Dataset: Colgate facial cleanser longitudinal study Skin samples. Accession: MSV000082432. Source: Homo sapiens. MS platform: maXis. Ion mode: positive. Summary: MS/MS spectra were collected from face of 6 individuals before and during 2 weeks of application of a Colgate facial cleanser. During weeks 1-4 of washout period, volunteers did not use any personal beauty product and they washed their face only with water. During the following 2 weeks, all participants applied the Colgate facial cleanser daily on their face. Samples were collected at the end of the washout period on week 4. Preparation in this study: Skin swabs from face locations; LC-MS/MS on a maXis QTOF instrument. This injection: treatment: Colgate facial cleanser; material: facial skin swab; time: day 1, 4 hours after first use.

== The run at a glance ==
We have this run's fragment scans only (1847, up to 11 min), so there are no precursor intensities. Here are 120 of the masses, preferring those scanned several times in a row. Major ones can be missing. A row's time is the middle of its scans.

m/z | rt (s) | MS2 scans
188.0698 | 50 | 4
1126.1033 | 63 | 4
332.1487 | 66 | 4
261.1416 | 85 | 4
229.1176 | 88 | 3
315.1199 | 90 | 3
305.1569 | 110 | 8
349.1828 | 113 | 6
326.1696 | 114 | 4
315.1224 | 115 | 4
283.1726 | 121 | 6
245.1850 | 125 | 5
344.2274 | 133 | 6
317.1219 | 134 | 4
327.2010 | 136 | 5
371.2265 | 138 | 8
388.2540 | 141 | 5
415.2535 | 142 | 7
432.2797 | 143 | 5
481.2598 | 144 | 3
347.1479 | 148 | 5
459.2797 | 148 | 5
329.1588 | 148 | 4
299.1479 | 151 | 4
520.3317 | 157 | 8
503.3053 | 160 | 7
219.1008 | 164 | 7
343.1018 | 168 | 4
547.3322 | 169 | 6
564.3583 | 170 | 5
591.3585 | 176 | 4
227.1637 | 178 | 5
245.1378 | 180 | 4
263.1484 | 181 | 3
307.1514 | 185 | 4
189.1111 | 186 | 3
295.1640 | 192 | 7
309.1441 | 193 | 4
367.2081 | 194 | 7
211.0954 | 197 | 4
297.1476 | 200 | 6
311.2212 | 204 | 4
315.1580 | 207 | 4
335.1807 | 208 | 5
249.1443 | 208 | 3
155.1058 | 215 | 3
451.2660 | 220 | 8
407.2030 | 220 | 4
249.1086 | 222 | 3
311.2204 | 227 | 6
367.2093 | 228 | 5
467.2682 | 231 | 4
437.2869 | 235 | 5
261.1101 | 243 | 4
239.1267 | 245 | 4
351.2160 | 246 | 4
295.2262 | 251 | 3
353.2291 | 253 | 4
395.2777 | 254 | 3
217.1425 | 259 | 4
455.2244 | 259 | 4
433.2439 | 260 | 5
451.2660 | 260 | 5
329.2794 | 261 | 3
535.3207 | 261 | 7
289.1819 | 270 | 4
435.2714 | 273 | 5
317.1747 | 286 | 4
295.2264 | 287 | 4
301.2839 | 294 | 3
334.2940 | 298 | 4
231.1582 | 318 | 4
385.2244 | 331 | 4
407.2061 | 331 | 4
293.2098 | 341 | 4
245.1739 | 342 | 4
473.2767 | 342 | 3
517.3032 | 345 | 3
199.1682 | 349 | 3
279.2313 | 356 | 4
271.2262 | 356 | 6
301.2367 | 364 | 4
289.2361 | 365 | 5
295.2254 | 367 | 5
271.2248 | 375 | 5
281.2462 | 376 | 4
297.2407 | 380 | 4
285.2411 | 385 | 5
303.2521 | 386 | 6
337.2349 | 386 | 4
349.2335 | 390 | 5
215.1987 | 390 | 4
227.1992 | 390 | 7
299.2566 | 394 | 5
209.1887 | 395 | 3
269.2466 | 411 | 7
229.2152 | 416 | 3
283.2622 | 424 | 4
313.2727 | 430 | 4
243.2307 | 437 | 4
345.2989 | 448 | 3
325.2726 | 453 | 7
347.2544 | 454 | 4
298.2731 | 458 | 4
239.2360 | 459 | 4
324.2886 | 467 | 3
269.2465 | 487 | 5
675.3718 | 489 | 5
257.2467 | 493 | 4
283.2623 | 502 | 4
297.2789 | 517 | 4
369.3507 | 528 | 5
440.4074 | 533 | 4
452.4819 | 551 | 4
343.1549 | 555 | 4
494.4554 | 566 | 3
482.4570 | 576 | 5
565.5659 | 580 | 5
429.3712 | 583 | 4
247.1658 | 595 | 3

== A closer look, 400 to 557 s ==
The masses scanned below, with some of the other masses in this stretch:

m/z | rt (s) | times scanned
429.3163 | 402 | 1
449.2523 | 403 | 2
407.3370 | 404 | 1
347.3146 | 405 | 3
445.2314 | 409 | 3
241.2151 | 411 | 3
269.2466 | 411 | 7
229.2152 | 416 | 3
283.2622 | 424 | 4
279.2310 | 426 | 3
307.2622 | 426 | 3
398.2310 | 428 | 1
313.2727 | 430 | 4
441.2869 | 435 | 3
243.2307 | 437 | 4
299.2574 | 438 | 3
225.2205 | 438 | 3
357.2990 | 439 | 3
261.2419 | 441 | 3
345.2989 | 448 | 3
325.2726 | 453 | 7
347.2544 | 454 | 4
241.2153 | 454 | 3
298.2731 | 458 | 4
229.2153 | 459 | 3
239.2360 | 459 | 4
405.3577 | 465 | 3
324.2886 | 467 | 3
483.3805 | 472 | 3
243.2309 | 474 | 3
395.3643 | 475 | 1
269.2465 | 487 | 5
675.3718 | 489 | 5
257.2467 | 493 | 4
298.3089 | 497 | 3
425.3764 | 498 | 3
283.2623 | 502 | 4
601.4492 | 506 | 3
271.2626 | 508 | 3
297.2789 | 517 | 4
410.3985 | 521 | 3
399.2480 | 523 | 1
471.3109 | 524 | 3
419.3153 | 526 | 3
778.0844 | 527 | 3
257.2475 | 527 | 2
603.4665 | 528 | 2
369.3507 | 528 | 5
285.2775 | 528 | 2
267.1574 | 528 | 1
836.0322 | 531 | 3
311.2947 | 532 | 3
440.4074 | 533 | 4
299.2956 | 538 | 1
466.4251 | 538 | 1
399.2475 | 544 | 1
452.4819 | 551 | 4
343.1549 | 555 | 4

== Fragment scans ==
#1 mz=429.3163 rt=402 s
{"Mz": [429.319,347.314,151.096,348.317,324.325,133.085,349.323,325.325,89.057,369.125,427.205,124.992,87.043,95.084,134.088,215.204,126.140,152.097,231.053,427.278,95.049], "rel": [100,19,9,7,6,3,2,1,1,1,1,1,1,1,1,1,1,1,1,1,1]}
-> C22H46NaO6+; most likely C22H46O6 as [M+Na]+. No structure assigned. Another ion of the same compound would help confirm this. (p = 0.88)

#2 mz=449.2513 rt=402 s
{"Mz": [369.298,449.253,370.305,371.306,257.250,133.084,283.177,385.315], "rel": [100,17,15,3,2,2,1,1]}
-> [M+Na]+ of C20H42O7S; probably 2-[2-(2-tetradecoxyethoxy)ethoxy]ethyl hydrogen sulfate, CCCCCCCCCCCCCCOCCOCCOCCOS(=O)(=O)O or a near isomer. (p = 0.79) Likely class: Organic sulfuric acids and derivatives.

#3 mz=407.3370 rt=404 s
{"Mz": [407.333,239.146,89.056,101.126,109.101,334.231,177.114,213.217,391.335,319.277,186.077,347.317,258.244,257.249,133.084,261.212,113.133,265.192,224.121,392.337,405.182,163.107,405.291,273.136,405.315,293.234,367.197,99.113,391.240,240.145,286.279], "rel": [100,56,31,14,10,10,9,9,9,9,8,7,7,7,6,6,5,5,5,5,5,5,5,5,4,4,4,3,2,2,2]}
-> Appears at about the same time as scan 1, and together they fit one molecule, C22H46O6, as [M+Na]+ there and [M+H]+ here. Precursor loses C2H4O2 to 347.317. Peaks explained: 347.317 C20H43O4+, 239.146 C10H23O6+, 113.133 C8H17+, 109.101 C8H13+. Tentatively Laureth-5, CCCCCCCCCCCCOCCOCCOCCOCCOCCO or a related isomer (C22H46O6, [M+H]+).

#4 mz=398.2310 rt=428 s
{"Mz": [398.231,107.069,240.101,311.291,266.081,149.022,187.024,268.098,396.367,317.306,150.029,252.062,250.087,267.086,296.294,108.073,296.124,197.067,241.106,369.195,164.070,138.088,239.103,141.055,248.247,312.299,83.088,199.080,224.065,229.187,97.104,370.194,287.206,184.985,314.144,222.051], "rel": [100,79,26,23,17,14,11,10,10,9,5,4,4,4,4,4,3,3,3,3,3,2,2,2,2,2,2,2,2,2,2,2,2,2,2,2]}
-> Diethylamino hydroxybenzoyl hexyl benzoate, CCCCCCOC(=O)c1ccccc1C(=O)c1ccc(N(CC)CC)cc1O or a close isomer (C24H31NO4, [M+H]+). (p = 0.92).
Ranked candidates for C24H31NO4 [M+H]+:
  Diethylamino hydroxybenzoyl hexyl benzoate, CCCCCCOC(=O)c1ccccc1C(=O)c1ccc(N(CC)CC)cc1O (0.42)
  hexyl 2-[3-(diethylamino)-2-hydroxybenzoyl]benzoate, CCCCCCOC(=O)c1ccccc1C(=O)c1cccc(N(CC)CC)c1O (0.07)
  none of these (0.51)

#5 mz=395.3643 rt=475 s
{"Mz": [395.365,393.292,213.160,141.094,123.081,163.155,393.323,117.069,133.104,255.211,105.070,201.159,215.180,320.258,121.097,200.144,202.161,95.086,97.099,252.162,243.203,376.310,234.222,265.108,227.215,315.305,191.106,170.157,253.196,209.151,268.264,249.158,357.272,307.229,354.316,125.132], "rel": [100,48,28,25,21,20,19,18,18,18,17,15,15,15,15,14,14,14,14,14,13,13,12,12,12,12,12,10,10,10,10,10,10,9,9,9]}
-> Small ions: 163.155 C6H19N4O+, 123.081 C8H11O+, 117.069 C9H9+, 105.070 C8H9+, 95.086 C7H11+. No formula scored well. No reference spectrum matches.

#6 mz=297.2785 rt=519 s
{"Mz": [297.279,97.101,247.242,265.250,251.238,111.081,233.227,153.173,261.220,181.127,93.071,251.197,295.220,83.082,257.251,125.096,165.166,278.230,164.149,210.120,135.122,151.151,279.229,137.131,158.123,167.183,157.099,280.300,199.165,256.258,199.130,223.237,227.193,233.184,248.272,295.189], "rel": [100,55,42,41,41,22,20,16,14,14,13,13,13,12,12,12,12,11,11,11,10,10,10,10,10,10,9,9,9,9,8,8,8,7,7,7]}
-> Precursor loses CH4O to 265.250. Fragments: 265.250 C18H33O+, 247.242 C18H31+, 111.081 C7H11O+, 97.101 C7H13+. Ion formula probably C19H37O2+.

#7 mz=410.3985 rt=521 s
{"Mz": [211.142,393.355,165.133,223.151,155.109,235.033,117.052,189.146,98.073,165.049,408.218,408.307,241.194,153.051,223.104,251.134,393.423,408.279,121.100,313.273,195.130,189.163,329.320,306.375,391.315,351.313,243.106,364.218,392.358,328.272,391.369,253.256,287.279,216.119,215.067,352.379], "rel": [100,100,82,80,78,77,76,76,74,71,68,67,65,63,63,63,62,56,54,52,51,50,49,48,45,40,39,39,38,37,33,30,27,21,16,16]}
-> Fragment formulas: 329.320 C24H41+, 189.163 C14H21+, 121.100 C9H13+. Ion formula probably C26H52NO2+.

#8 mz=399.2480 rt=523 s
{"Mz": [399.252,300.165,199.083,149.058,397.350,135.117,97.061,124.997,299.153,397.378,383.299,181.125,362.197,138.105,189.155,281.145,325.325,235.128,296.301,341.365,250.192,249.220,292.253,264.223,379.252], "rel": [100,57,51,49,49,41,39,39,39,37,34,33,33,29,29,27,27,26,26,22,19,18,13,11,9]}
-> Ion formula probably C18H40O7P+. This scan alone may not settle the call. Some main peaks are unassigned, so the spectrum may be mixed.

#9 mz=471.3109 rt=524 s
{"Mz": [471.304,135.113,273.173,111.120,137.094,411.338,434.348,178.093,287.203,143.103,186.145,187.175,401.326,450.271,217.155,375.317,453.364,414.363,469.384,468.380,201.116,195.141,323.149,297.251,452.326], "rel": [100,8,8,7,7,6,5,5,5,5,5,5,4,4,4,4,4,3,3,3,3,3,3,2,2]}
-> Ion formula probably C27H44NaO5+. Another ion of the same compound would help confirm this.

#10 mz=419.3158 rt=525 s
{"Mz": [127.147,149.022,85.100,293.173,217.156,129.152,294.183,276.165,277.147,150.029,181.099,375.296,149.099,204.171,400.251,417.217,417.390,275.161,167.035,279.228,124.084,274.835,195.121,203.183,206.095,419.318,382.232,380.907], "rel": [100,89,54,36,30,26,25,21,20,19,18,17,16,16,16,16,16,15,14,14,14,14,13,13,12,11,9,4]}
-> Fragments: 149.022 C8H5O3+, 127.147 C9H19+. Ion formula C26H43O4+; adduct and structure open. (p = 0.98).
Ranked candidates for C26H42O4 [M+H]+:
  Diisononyl phthalate, CC(C)CCCCCCOC(=O)c1ccccc1C(=O)OCCCCCCC(C)C (0.23)
  bis(4,5-dimethylheptyl) benzene-1,2-dicarboxylate, CCC(C)C(C)CCCOC(=O)c1ccccc1C(=O)OCCCC(C)C(C)CC (0.07)
  Bis(3,5,5-trimethylhexyl) phthalate, CC(CCOC(=O)c1ccccc1C(=O)OCCC(C)CC(C)(C)C)CC(C)(C)C (0.06)
  Octyl decyl phthalate, CCCCCCCCCCOC(=O)c1ccccc1C(=O)OCCCCCCCC (0.05)
  bis(4,6-dimethylheptan-2-yl) benzene-1,2-dicarboxylate, CC(C)CC(C)CC(C)OC(=O)c1ccccc1C(=O)OC(C)CC(C)CC(C)C (0.04)
  none of these (0.55)

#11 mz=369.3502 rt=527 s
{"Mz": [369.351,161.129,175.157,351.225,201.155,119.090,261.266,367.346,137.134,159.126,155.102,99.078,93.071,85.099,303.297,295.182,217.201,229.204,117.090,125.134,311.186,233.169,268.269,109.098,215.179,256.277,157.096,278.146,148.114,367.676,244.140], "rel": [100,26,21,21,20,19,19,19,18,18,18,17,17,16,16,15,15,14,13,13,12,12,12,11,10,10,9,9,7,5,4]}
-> Ion formula probably C27H45+. This scan alone may not settle the call. Some main peaks are unassigned, so the spectrum may be mixed.

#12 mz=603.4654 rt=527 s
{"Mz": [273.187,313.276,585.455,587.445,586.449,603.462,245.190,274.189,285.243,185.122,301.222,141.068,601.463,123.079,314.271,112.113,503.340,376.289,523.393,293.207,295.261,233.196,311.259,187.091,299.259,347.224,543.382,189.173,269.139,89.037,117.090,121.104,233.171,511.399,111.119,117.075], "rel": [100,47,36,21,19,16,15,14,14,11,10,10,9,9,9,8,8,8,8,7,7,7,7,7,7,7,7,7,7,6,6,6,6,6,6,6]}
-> Precursor loses H2O to 585.455. Ion formula probably C37H63O6+. This scan alone may not settle the call.

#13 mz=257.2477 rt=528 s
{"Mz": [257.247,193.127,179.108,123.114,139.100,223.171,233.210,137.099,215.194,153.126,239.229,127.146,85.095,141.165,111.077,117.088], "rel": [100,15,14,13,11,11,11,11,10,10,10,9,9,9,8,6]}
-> Ion formula C16H33O2+; adduct and structure open. This scan alone may not settle the call.

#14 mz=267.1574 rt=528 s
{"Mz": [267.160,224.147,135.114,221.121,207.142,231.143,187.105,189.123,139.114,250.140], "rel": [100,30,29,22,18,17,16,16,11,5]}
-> Precursor loses C5H8O4 to 135.114. Ion formula probably C15H23O4+. This scan alone may not settle the call.

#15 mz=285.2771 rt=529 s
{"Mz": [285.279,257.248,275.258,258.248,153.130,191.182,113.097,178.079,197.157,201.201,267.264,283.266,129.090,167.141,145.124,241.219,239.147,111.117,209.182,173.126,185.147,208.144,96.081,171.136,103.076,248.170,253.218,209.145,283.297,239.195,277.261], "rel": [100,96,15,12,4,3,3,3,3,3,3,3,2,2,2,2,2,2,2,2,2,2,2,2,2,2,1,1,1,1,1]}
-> Tentatively ethyl hexadecanoate, CCCCCCCCCCCCCCCC(=O)OCC or a related isomer (C18H36O2, [M+H]+). (p = 0.52) Likely class: Fatty Acyls. This scan alone may not settle the call.

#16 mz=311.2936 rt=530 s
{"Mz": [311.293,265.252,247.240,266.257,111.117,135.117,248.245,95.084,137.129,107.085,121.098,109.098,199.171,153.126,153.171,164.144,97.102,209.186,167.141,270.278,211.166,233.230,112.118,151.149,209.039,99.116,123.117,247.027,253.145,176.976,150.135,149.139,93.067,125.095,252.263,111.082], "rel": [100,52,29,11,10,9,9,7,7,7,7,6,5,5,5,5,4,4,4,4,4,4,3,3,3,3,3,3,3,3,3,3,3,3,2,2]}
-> Precursor loses C2H6O to 265.252. Assigned ions: 265.252 C18H33O+, 247.240 C18H31+, 135.117 C10H15+, 111.117 C8H15+. C20H39O2+; most likely C20H38O2 as [M+H]+. No structure assigned. (p = 0.83) Likely class: Fatty Acyls.

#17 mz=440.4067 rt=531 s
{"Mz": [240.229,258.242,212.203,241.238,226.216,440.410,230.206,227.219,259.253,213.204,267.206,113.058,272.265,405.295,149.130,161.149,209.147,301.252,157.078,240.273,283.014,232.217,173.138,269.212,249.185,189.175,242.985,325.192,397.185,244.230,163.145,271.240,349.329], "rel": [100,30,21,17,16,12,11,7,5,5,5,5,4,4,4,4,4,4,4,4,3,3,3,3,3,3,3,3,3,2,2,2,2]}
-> C27H54NO3+; most likely C27H53NO3 as [M+H]+. No structure assigned. This scan alone may not settle the call. (p = 0.86).
Ranked candidates for C27H53NO3 [M+H]+:
  CCCCCCCCCCCCC(=O)NCCCCCCCCCCCCCC(=O)O (in silico) (0.06)
  CCCCCCCCCCCCC(=O)OCCNC(=O)CCCCCCCCCCC (in silico) (0.04)
  none of these (0.90)

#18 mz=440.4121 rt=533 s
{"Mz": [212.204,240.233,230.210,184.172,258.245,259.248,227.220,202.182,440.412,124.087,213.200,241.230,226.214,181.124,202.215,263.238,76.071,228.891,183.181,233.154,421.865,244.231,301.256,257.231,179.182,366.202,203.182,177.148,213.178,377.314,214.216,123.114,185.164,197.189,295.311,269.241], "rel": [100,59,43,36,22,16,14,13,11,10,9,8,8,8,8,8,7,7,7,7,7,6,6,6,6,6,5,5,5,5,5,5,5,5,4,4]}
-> Ion formula probably C27H54NO3+. This scan alone may not settle the call.

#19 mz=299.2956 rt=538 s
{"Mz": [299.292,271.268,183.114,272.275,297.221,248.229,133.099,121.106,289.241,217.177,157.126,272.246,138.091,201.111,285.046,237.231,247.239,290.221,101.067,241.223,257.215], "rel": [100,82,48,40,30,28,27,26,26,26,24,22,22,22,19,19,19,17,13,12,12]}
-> Ion formula C19H39O2+; adduct and structure open. This scan alone may not settle the call. Some main peaks are unassigned, so the spectrum may be mixed.

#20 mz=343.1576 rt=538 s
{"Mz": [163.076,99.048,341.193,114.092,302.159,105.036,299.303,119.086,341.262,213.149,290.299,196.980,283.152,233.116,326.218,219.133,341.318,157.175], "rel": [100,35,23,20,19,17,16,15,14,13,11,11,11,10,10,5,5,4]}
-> Small ions: 119.086 C9H11+, 114.092 C6H12NO+. No formula scored well. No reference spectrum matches.

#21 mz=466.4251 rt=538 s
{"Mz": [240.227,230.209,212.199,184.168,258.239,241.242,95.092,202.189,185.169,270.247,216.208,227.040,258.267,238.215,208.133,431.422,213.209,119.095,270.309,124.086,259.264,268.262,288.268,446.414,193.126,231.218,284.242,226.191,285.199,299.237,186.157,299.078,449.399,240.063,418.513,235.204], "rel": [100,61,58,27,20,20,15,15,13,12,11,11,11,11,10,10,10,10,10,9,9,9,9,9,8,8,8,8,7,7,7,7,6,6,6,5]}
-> Ion formula probably C29H56NO3+. This scan alone may not settle the call.

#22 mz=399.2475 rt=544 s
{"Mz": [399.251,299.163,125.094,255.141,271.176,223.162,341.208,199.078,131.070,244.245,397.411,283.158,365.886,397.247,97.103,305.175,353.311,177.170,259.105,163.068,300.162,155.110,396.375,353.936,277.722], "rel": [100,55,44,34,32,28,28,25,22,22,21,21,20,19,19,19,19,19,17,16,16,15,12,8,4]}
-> Ion formula probably C18H40O7P+. This scan alone may not settle the call.

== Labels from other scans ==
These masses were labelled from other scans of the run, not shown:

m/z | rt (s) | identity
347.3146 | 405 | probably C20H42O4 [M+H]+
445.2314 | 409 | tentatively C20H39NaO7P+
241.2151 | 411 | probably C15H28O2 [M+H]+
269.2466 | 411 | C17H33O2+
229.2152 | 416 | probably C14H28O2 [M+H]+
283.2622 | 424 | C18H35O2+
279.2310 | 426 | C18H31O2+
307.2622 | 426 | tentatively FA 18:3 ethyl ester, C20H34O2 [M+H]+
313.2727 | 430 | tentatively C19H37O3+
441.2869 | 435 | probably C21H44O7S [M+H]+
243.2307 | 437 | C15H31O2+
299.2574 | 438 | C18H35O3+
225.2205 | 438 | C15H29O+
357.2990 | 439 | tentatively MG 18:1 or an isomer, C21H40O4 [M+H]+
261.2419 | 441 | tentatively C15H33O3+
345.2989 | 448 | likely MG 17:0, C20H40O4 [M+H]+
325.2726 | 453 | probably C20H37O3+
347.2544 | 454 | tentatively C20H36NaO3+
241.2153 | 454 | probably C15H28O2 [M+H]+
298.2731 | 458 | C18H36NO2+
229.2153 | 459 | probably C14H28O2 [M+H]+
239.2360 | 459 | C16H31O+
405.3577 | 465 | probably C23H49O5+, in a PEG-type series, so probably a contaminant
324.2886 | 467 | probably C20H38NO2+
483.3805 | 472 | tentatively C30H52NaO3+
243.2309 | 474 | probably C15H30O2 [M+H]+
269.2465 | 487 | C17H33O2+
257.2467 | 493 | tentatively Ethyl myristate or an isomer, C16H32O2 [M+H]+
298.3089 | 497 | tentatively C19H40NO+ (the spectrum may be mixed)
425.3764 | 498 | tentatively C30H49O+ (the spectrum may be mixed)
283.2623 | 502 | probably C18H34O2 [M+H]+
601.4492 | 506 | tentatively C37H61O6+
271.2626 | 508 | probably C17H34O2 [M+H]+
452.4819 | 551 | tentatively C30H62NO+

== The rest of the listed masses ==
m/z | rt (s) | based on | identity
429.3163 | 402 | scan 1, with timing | probably [M+Na]+ of the molecule that gives 407.3370 (tentatively Laureth-5 or an isomer), usually a lab contaminant
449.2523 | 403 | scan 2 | likely 2-[2-(2-tetradecoxyethoxy)ethoxy]ethyl hydrogen sulfate or an isomer, C20H42O7S [M+Na]+, usually a lab contaminant
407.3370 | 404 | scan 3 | tentatively Laureth-5 or an isomer, C22H46O6 [M+H]+, usually a lab contaminant
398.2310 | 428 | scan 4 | Diethylamino hydroxybenzoyl hexyl benzoate or an isomer, C24H31NO4 [M+H]+
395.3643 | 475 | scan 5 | unknown
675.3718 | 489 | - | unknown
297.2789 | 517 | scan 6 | tentatively C19H37O2+
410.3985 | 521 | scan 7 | tentatively C26H52NO2+
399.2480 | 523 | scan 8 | tentatively C18H40O7P+ (the spectrum may be mixed)
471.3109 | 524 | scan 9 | tentatively C27H44NaO5+
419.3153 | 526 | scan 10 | C26H43O4+
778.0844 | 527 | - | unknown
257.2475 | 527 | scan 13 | probably C16H33O2+
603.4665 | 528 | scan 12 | tentatively C37H63O6+
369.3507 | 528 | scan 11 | tentatively C27H45+ (the spectrum may be mixed)
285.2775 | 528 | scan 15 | tentatively ethyl hexadecanoate or an isomer, C18H36O2 [M+H]+
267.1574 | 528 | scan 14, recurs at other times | tentatively C15H23O4+ (perhaps background, or a peak's tail)
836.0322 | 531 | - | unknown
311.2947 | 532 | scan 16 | probably C20H38O2 [M+H]+
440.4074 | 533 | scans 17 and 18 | probably C27H53NO3 [M+H]+
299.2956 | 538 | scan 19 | probably C19H39O2+ (the spectrum may be mixed)
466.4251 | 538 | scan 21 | tentatively C29H56NO3+
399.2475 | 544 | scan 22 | tentatively C18H40O7P+
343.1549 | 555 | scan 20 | unknown

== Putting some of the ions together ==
- At 404 s, 2 masses probably come from one molecule, tentatively Laureth-5 or an isomer (C22H46O6), usually a lab contaminant: 407.3370 [M+H]+ and 429.3163 [M+Na]+.